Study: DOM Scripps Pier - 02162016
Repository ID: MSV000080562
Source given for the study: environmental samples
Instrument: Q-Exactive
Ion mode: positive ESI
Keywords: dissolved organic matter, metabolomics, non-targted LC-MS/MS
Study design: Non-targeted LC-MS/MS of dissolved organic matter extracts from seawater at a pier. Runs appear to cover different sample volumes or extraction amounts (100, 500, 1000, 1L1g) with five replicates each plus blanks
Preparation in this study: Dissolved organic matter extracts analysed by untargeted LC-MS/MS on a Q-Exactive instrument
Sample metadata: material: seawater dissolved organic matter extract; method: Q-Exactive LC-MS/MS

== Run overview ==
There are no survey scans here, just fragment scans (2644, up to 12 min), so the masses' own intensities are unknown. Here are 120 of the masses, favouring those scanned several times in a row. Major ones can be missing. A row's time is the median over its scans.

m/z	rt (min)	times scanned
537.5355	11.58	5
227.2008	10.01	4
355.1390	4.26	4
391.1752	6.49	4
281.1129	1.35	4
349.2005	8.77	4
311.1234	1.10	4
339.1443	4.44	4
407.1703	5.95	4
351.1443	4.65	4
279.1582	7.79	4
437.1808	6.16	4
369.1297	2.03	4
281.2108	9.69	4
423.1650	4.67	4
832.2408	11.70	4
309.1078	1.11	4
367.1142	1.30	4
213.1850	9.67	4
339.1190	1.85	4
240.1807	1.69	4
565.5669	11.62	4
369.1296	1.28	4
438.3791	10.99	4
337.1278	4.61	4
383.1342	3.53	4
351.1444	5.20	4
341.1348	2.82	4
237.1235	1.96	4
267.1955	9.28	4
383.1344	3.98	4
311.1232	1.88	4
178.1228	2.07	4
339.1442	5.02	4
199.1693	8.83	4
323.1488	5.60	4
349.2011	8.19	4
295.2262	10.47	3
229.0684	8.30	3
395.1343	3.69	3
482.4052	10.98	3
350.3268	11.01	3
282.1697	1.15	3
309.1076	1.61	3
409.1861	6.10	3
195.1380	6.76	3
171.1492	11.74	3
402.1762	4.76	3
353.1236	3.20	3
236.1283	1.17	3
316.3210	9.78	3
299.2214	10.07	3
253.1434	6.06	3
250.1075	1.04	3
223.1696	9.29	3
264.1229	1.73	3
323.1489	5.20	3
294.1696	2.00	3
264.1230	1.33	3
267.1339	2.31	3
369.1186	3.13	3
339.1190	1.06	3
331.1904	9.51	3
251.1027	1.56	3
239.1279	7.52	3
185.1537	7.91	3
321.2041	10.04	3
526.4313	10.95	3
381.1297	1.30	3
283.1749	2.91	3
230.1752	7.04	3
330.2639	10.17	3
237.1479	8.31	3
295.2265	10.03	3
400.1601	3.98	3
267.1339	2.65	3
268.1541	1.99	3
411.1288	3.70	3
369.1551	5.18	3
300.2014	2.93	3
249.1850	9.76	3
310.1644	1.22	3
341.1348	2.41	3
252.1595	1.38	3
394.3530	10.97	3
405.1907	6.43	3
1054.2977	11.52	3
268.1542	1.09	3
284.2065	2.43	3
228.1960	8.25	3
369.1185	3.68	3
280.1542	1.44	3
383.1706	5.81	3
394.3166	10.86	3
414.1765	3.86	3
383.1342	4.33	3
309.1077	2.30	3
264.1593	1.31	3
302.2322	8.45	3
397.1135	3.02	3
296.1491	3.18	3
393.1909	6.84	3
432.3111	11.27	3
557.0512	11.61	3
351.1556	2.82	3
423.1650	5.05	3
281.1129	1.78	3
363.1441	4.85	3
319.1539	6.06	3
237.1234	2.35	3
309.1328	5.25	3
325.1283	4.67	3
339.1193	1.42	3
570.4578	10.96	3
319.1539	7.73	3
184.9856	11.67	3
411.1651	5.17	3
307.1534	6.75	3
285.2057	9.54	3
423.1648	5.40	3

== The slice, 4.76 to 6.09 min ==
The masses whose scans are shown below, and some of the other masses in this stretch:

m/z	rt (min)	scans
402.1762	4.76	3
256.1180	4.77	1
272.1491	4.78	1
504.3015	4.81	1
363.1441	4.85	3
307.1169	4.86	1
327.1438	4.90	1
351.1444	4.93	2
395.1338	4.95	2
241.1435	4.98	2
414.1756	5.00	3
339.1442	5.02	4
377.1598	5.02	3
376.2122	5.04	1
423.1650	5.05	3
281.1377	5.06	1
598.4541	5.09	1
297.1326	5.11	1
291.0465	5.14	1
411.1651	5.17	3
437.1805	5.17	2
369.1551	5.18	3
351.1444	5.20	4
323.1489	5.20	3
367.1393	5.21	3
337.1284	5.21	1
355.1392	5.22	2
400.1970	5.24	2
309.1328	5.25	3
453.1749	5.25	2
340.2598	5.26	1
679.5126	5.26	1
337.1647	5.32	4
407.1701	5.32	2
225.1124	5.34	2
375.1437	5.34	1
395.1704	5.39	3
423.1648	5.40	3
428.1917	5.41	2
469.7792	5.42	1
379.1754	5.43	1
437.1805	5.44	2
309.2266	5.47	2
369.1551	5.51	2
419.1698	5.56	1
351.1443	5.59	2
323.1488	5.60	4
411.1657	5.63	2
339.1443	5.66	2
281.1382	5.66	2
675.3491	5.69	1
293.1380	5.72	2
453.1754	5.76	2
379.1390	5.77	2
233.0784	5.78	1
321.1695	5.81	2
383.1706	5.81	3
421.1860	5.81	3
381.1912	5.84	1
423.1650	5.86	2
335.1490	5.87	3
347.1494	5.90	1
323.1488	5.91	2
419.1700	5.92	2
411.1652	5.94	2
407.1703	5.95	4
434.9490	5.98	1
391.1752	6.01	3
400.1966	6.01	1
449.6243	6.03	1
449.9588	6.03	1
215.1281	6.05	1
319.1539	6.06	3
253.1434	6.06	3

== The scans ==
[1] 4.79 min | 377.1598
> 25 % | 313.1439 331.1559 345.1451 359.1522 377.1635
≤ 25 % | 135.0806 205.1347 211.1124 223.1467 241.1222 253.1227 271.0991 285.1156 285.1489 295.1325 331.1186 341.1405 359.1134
Precursor loses C2H6O to 331.1186, CH2O2 + H2O to 313.1439. Small ions: 135.0806 C9H11O+.

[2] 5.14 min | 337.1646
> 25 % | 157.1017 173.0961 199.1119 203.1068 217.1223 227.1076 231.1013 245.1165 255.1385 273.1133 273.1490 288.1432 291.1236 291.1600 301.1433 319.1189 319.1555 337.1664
Likely formula C18H24O6 ([M+H]+, ion C18H25O6+).
Fragment ions: 337.1664 precursor; 319.1555 C18H23O5+ (H2O lost); 301.1433 C18H21O4+ (2 H2O lost); 291.1600 C17H23O4+ (CH2O2 lost); 291.1236 C16H19O5+ (C2H6O lost); 273.1490 C17H21O3+ (CH2O2 + H2O lost); 273.1133 C16H17O4+; 255.1385 C17H19O2+; 231.1013 C14H15O3+; 227.1076 C15H15O2+; 217.1223 C14H17O2+; 203.1068 C13H15O2+; 199.1119 C14H15O+; 173.0961 C12H13O+; 157.1017 C12H13+

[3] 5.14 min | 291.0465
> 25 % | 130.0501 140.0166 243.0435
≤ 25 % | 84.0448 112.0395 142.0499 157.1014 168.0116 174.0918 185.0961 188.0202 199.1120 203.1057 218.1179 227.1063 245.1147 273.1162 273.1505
Ion formula probably C10H15N2O4S2+. A better scan would help confirm this.
Fragment ions: 243.0435 C9H11N2O4S+ (CH4S lost); 188.0202 C7H10NOS2+; 168.0116 C7H6NO2S+; 142.0499 C6H8NO3+; 140.0166 C6H6NOS+; 130.0501 C5H8NO3+; 112.0395 C5H6NO2+; 84.0448 C4H6NO+

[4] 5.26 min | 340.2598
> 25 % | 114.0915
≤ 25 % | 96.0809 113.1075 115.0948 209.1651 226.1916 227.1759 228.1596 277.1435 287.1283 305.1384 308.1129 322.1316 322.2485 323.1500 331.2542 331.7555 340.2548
Likely formula C18H33N3O3 ([M+H]+, ion C18H34N3O3+).
Chance of each structure for C18H33N3O3 [M+H]+: O=C1CCCCCNC(=O)CCCCCNC(=O)CCCCCN1 25%; none of these 75%
Fragment ions: 322.2485 C18H32N3O2+ (H2O lost); 228.1596 C12H22NO3+; 226.1916 C12H24N3O+; 209.1651 C12H21N2O+; 114.0915 C6H12NO+; 113.1075 C6H13N2+; 96.0809 C6H10N+

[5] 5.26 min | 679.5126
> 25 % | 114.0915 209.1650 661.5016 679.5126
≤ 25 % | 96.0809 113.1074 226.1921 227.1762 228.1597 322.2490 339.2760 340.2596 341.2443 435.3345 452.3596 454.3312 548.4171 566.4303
Elutes with scan 4, and the two masses fit one molecule, C18H33N3O3, as [M+H]+ there and [2M+H]+ here. The ion is then C36H67N6O6+.
Fragment ions: 679.5126 precursor; 661.5016 C36H65N6O5+ (H2O lost); 548.4171 C30H54N5O4+; 452.3596 C24H46N5O3+; 435.3345 C24H43N4O3+; 340.2596 C18H34N3O3+; 339.2760 C18H35N4O2+; 322.2490 C18H32N3O2+; 228.1597 C12H22NO3+; 227.1762 C12H23N2O2+; 226.1921 C12H24N3O+; 209.1650 C12H21N2O+; 114.0915 C6H12NO+; 113.1074 C6H13N2+; 96.0809 C6H10N+

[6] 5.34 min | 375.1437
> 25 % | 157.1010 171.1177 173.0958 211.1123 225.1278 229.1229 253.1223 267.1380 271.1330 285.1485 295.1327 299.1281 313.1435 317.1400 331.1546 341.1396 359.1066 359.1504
Ion formula probably C20H23O7+. This ion alone may not settle the call.
Fragment ions: 331.1546 C19H23O5+ (CO2 lost); 313.1435 C19H21O4+ (CH2O3 lost); 299.1281 C18H19O4+ (C2H4O3 lost); 295.1327 C19H19O3+ (CH4O4 lost); 285.1485 C18H21O3+ (C2H2O4 lost); 271.1330 C17H19O3+; 267.1380 C18H19O2+; 253.1223 C17H17O2+; 229.1229 C15H17O2+; 225.1278 C16H17O+; 211.1123 C15H15O+; 173.0958 C12H13O+; 171.1177 C13H15+; 157.1010 C12H13+

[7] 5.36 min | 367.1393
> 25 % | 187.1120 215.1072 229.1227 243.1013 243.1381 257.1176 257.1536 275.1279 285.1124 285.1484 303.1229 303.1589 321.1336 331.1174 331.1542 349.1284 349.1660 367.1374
Likely formula C18H22O8 ([M+H]+, ion C18H23O8+).
Fragment ions: 367.1374 precursor; 349.1284 C18H21O7+ (H2O lost); 331.1174 C18H19O6+ (2 H2O lost); 321.1336 C17H21O6+ (CH2O2 lost); 303.1229 C17H19O5+ (CH2O2 + H2O lost); 285.1124 C17H17O4+; 275.1279 C16H19O4+ (C2H4O4 lost); 257.1176 C16H17O3+; 243.1381 C16H19O2+; 243.1013 C15H15O3+; 229.1227 C15H17O2+; 215.1072 C14H15O2+; 187.1120 C13H15O+

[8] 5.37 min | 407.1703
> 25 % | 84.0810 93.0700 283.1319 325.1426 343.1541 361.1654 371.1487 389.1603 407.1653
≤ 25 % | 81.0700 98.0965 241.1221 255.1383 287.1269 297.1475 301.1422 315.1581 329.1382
Precursor loses H2O to 389.1603, 2 H2O to 371.1487, CH2O2 to 361.1654, CH2O2 + H2O to 343.1541. Small ions: 98.0965 C6H12N+, 93.0700 C7H9+, 84.0810 C5H10N+, 81.0700 C6H9+.

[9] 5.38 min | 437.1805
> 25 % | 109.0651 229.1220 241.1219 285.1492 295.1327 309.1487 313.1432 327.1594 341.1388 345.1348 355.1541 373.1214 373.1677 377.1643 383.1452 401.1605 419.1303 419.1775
Likely formula C22H28O9 ([M+H]+, ion C22H29O9+).
Fragment ions: 401.1605 C22H25O7+ (2 H2O lost); 355.1541 C21H23O5+; 345.1348 C19H21O6+ (C3H8O3 lost); 341.1388 C20H21O5+; 327.1594 C20H23O4+; 313.1432 C19H21O4+; 309.1487 C20H21O3+; 295.1327 C19H19O3+; 285.1492 C18H21O3+; 241.1219 C16H17O2+; 229.1220 C15H17O2+; 109.0651 C7H9O+

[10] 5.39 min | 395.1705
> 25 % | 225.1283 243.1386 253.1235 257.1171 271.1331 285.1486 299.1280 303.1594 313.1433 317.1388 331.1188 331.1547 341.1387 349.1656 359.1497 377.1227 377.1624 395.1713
Likely formula C20H26O8 ([M+H]+, ion C20H27O8+).
Fragment ions: 395.1713 precursor; 359.1497 C20H23O6+ (2 H2O lost); 349.1656 C19H25O6+ (CH2O2 lost); 341.1387 C20H21O5+ (3 H2O lost); 331.1547 C19H23O5+ (CH2O2 + H2O lost); 331.1188 C18H19O6+; 317.1388 C18H21O5+ (C2H6O3 lost); 313.1433 C19H21O4+; 303.1594 C18H23O4+ (C2H4O4 lost); 299.1280 C18H19O4+; 285.1486 C18H21O3+; 271.1331 C17H19O3+; 257.1171 C16H17O3+; 253.1235 C17H17O2+; 243.1386 C16H19O2+; 225.1283 C16H17O+

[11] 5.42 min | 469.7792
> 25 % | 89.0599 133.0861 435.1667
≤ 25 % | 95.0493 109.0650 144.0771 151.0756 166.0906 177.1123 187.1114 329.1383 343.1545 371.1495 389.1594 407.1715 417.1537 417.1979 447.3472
Small ions: 151.0756 C9H11O2+, 144.0771 C5H10N3O2+, 133.0861 C6H13O3+, 109.0650 C7H9O+, 95.0493 C6H7O+, 89.0599 C4H9O2+.

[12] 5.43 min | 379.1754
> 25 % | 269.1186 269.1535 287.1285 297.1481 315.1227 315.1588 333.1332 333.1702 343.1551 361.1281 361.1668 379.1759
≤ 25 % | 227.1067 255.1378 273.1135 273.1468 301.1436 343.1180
Likely formula C20H26O7 ([M+H]+, ion C20H27O7+).
Fragment ions: 379.1759 precursor; 343.1551 C20H23O5+ (2 H2O lost); 333.1702 C19H25O5+ (CH2O2 lost); 333.1332 C18H21O6+ (C2H6O lost); 315.1588 C19H23O4+ (CH2O2 + H2O lost); 315.1227 C18H19O5+; 301.1436 C18H21O4+ (C2H6O3 lost); 297.1481 C19H21O3+; 287.1285 C17H19O4+ (C3H8O3 lost); 273.1135 C16H17O4+; 269.1535 C18H21O2+; 255.1378 C17H19O2+; 227.1067 C15H15O2+

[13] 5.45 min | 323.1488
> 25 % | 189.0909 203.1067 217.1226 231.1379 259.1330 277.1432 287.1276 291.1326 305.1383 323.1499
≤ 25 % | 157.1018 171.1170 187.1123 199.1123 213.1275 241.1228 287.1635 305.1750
Likely formula C17H22O6 ([M+H]+, ion C17H23O6+).
Fragment ions: 323.1499 precursor; 305.1383 C17H21O5+ (H2O lost); 287.1276 C17H19O4+ (2 H2O lost); 277.1432 C16H21O4+ (CH2O2 lost); 259.1330 C16H19O3+ (CH2O2 + H2O lost); 241.1228 C16H17O2+; 231.1379 C15H19O2+ (C2H4O4 lost); 217.1226 C14H17O2+; 213.1275 C15H17O+; 203.1067 C13H15O2+; 199.1123 C14H15O+; 189.0909 C12H13O2+; 187.1123 C13H15O+; 171.1170 C13H15+; 157.1018 C12H13+

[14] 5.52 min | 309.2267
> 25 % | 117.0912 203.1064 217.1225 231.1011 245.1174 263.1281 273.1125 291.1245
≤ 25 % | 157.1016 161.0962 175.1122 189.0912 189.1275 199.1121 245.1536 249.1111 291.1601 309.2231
Ion formula probably C15H33O6+. A better scan would help confirm this. Much of the strong signal is not assigned to this ion.

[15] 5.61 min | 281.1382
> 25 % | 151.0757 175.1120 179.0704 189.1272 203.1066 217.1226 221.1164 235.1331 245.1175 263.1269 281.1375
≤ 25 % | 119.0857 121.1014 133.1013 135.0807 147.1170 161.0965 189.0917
Likely formula C15H20O5 ([M+H]+, ion C15H21O5+).
Fragment ions: 281.1375 precursor; 245.1175 C15H17O3+ (2 H2O lost); 235.1331 C14H19O3+ (CH2O2 lost); 217.1226 C14H17O2+ (CH2O2 + H2O lost); 203.1066 C13H15O2+ (C2H6O3 lost); 189.1272 C13H17O+ (C2H4O4 lost); 189.0917 C12H13O2+ (C3H8O3 lost); 179.0704 C10H11O3+; 175.1120 C12H15O+; 161.0965 C11H13O+; 151.0757 C9H11O2+; 147.1170 C11H15+; 135.0807 C9H11O+; 133.1013 C10H13+; 121.1014 C9H13+; 119.0857 C9H11+

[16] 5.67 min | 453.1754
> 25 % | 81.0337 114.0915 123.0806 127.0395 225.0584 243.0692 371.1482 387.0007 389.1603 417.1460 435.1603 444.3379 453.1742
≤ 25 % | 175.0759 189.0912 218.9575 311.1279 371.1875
Likely formula C22H28O10 ([M+H]+, ion C22H29O10+).
Fragment ions: 453.1742 precursor; 389.1603 C21H25O7+ (CH2O2 + H2O lost); 371.1482 C21H23O6+; 311.1279 C19H19O4+; 189.0912 C12H13O2+; 175.0759 C11H11O2+; 127.0395 C6H7O3+; 123.0806 C8H11O+; 81.0337 C5H5O+

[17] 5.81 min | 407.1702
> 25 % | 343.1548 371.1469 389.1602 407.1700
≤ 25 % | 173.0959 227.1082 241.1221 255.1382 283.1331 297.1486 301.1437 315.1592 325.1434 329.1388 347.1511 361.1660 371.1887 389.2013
Likely formula C21H26O8 ([M+H]+, ion C21H27O8+).
Fragment ions: 407.1700 precursor; 389.1602 C21H25O7+ (H2O lost); 361.1660 C20H25O6+ (CH2O2 lost); 343.1548 C20H23O5+ (CH2O2 + H2O lost); 329.1388 C19H21O5+ (C2H6O3 lost); 325.1434 C20H21O4+; 315.1592 C19H23O4+ (C2H4O4 lost); 301.1437 C18H21O4+; 297.1486 C19H21O3+; 283.1331 C18H19O3+; 255.1382 C17H19O2+; 241.1221 C16H17O2+; 173.0959 C12H13O+

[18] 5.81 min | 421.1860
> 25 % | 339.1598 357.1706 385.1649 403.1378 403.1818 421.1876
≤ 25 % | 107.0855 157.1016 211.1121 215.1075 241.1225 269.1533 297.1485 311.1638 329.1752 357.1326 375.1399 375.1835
Likely formula C22H28O8 ([M+H]+, ion C22H29O8+).
Fragment ions: 421.1876 precursor; 385.1649 C22H25O6+ (2 H2O lost); 357.1706 C21H25O5+ (CH2O2 + H2O lost); 357.1326 C20H21O6+; 339.1598 C21H23O4+; 329.1752 C20H25O4+ (C2H4O4 lost); 311.1638 C20H23O3+; 297.1485 C19H21O3+; 269.1533 C18H21O2+; 241.1225 C16H17O2+; 215.1075 C14H15O2+; 211.1121 C15H15O+; 157.1016 C12H13+; 107.0855 C8H11+

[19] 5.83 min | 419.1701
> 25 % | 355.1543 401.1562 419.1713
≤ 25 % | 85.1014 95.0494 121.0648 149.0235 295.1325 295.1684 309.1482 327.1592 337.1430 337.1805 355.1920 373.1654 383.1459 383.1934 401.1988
Ion formula probably C22H27O8+.
Fragment ions: 419.1713 precursor; 373.1654 C21H25O6+ (CH2O2 lost); 355.1543 C21H23O5+ (CH2O2 + H2O lost); 337.1430 C21H21O4+; 327.1592 C20H23O4+ (C2H4O4 lost); 309.1482 C20H21O3+; 295.1325 C19H19O3+; 149.0235 C8H5O3+; 121.0648 C8H9O+; 95.0494 C6H7O+; 85.1014 C6H13+

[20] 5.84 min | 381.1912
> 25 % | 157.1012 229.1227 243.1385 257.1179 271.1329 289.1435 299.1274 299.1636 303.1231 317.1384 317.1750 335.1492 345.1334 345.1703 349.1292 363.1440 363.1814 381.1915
Likely formula C20H28O7 ([M+H]+, ion C20H29O7+).
Fragment ions: 381.1915 precursor; 363.1814 C20H27O6+ (H2O lost); 345.1703 C20H25O5+ (2 H2O lost); 335.1492 C18H23O6+ (C2H6O lost); 317.1750 C19H25O4+ (CH2O2 + H2O lost); 317.1384 C18H21O5+; 303.1231 C17H19O5+; 299.1636 C19H23O3+; 299.1274 C18H19O4+; 289.1435 C17H21O4+ (C3H8O3 lost); 271.1329 C17H19O3+; 243.1385 C16H19O2+; 229.1227 C15H17O2+; 157.1012 C12H13+

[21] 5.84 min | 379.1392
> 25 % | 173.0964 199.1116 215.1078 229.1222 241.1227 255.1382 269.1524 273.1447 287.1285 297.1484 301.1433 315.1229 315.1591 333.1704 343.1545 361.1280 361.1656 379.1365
Precursor loses H2O to 361.1280, CH2O2 + H2O to 315.1229.

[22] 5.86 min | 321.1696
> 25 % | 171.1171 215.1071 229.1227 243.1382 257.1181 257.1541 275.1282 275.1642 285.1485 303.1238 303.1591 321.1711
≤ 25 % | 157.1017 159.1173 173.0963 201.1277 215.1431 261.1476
Likely formula C18H24O5 ([M+H]+, ion C18H25O5+).
Fragment ions: 321.1711 precursor; 303.1591 C18H23O4+ (H2O lost); 285.1485 C18H21O3+ (2 H2O lost); 275.1642 C17H23O3+ (CH2O2 lost); 275.1282 C16H19O4+ (C2H6O lost); 257.1541 C17H21O2+ (CH2O2 + H2O lost); 257.1181 C16H17O3+; 243.1382 C16H19O2+ (C2H6O3 lost); 229.1227 C15H17O2+ (C3H8O3 lost); 215.1431 C15H19O+; 215.1071 C14H15O2+; 201.1277 C14H17O+; 173.0963 C12H13O+; 171.1171 C13H15+; 159.1173 C12H15+; 157.1017 C12H13+

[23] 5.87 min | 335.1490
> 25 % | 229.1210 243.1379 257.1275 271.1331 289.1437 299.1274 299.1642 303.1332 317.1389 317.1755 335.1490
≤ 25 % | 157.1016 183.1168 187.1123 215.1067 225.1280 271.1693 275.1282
Likely formula C18H22O6 ([M+H]+, ion C18H23O6+).
Fragment ions: 335.1490 precursor; 317.1389 C18H21O5+ (H2O lost); 299.1274 C18H19O4+ (2 H2O lost); 289.1437 C17H21O4+ (CH2O2 lost); 275.1282 C16H19O4+ (C2H4O2 lost); 271.1331 C17H19O3+ (CH2O2 + H2O lost); 243.1379 C16H19O2+ (C2H4O4 lost); 225.1280 C16H17O+; 215.1067 C14H15O2+; 187.1123 C13H15O+; 183.1168 C14H15+; 157.1016 C12H13+

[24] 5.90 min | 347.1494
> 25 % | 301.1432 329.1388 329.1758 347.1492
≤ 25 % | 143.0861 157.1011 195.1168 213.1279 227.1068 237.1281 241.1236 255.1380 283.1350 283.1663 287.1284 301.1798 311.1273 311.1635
Likely formula C19H22O6 ([M+H]+, ion C19H23O6+).
Chance of each structure for C19H22O6 [M+H]+: Gibberellic acid, C=C1CC23CC1(O)CCC2C12C=CC(O)C(C)(C(=O)O1)C2C3C(=O)O 8%; Ponalactone A, CC(C)C1OC(=O)C=C2C1=CC1OC(=O)C3(C)C(O)C4OC4C2(C)C13 6%; none of these 86%
Fragment ions: 347.1492 precursor; 329.1388 C19H21O5+ (H2O lost); 311.1273 C19H19O4+ (2 H2O lost); 301.1432 C18H21O4+ (CH2O2 lost); 287.1284 C17H19O4+ (C2H4O2 lost); 255.1380 C17H19O2+ (C2H4O4 lost); 241.1236 C16H17O2+; 237.1281 C17H17O+; 227.1068 C15H15O2+; 213.1279 C15H17O+; 195.1168 C15H15+; 157.1011 C12H13+; 143.0861 C11H11+

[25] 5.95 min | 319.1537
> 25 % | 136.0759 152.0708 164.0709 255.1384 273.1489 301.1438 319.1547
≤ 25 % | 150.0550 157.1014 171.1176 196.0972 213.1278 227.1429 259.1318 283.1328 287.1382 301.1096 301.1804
Likely formula C18H22O5 ([M+H]+, ion C18H23O5+).
Fragment ions: 319.1547 precursor; 301.1438 C18H21O4+ (H2O lost); 283.1328 C18H19O3+ (2 H2O lost); 273.1489 C17H21O3+ (CH2O2 lost); 255.1384 C17H19O2+ (CH2O2 + H2O lost); 227.1429 C16H19O+ (C2H4O4 lost); 213.1278 C15H17O+; 171.1176 C13H15+; 157.1014 C12H13+

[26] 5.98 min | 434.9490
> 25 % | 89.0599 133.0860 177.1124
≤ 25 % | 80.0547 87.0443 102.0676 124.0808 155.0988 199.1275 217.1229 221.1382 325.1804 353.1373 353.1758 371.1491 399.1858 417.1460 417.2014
Small ions: 133.0860 C6H13O3+, 89.0599 C4H9O2+, 87.0443 C4H7O2+.

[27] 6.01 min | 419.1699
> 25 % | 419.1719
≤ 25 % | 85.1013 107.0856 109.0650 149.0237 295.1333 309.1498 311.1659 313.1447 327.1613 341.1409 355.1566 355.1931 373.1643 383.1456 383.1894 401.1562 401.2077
Composition C22H27O8+; not identified further.
Fragment ions: 419.1719 precursor; 373.1643 C21H25O6+ (CH2O2 lost); 313.1447 C19H21O4+; 309.1498 C20H21O3+; 295.1333 C19H19O3+; 149.0237 C8H5O3+; 109.0650 C7H9O+; 107.0856 C8H11+; 85.1013 C6H13+

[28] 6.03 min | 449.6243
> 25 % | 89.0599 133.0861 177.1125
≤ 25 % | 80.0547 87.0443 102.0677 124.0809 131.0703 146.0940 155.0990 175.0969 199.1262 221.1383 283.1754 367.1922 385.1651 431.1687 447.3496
Small ions: 133.0861 C6H13O3+, 89.0599 C4H9O2+, 87.0443 C4H7O2+.

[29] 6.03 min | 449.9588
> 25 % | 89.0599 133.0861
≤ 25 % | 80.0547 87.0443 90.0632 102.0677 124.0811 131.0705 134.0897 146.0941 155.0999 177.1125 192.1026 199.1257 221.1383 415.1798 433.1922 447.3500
Small ions: 133.0861 C6H13O3+, 89.0599 C4H9O2+, 87.0443 C4H7O2+.

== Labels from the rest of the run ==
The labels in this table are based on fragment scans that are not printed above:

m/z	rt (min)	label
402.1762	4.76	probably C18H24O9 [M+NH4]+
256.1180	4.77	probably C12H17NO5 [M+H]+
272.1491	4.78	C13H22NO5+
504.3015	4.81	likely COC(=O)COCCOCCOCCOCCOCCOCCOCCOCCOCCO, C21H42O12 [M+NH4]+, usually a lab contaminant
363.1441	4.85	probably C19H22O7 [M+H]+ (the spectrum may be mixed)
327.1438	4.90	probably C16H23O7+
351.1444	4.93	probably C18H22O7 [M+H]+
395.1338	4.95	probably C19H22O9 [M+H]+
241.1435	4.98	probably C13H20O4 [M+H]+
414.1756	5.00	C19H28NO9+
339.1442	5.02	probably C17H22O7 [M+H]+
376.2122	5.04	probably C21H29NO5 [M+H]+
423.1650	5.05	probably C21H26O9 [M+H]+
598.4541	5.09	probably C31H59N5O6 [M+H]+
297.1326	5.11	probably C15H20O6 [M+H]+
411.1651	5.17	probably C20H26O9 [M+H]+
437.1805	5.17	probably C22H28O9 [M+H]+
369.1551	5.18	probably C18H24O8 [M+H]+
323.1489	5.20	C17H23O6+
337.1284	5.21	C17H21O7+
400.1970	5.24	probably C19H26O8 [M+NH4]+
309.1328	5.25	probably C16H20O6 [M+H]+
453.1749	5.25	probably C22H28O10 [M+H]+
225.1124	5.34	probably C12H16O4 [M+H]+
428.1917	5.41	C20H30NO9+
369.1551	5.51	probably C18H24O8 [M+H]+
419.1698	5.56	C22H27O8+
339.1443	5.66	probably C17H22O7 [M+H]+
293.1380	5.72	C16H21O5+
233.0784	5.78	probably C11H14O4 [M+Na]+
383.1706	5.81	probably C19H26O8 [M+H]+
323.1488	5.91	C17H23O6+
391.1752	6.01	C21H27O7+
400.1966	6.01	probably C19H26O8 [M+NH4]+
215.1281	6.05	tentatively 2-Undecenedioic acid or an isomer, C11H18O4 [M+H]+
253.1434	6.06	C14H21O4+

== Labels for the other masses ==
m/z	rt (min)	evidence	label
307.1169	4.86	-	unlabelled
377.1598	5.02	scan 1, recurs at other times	unlabelled (perhaps background, or a peak's tail)
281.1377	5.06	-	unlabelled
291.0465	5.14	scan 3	tentatively C10H15N2O4S2+
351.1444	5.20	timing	probably [M+H-H2O]+ of the molecule that gives 369.1551 (C18H24O8)
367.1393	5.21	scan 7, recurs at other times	probably C18H22O8 [M+H]+ (perhaps background, or a peak's tail)
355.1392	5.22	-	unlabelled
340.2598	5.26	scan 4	probably C18H33N3O3 [M+H]+
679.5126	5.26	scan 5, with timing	probably [2M+H]+ of the molecule that gives 340.2598 (C18H33N3O3)
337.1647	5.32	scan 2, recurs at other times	probably C18H24O6 [M+H]+ (perhaps background, or a peak's tail)
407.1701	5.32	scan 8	unlabelled
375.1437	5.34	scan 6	tentatively C20H23O7+
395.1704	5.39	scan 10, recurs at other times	probably C20H26O8 [M+H]+ (perhaps background, or a peak's tail)
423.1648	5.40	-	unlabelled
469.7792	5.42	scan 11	unlabelled
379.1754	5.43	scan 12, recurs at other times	probably C20H26O7 [M+H]+ (perhaps background, or a peak's tail)
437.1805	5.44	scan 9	probably C22H28O9 [M+H]+
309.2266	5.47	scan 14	tentatively C15H33O6+ (the spectrum may be mixed)
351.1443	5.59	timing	probably [M+H-H2O]+ of the molecule that gives 369.1551 (C18H24O8)
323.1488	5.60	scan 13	probably C17H22O6 [M+H]+
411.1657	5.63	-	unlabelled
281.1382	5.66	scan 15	probably C15H20O5 [M+H]+
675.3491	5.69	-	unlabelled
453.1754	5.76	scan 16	probably C22H28O10 [M+H]+
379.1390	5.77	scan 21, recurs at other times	unlabelled (perhaps background, or a peak's tail)
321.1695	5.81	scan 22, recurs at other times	probably C18H24O5 [M+H]+ (perhaps background, or a peak's tail)
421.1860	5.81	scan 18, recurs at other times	probably C22H28O8 [M+H]+ (perhaps background, or a peak's tail)
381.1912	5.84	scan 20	probably C20H28O7 [M+H]+
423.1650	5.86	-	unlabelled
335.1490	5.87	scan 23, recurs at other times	probably C18H22O6 [M+H]+ (perhaps background, or a peak's tail)
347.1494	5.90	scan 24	probably C19H22O6 [M+H]+
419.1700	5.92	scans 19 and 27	tentatively C22H27O8+
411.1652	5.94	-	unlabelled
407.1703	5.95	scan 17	probably C21H26O8 [M+H]+
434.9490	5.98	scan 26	unlabelled
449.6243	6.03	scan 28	unlabelled
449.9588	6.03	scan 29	unlabelled
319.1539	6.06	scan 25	probably C18H22O5 [M+H]+

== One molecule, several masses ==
- At 5.18 min, 2 masses probably come from one molecule, C18H24O8: 369.1551 [M+H]+ and 351.1444 [M+H-H2O]+.
- At 5.26 min, 2 masses probably come from one molecule, C18H33N3O3: 340.2598 [M+H]+ and 679.5126 [2M+H]+.
- At 5.51 min, 2 masses probably come from one molecule, C18H24O8: 369.1551 [M+H]+ and 351.1443 [M+H-H2O]+.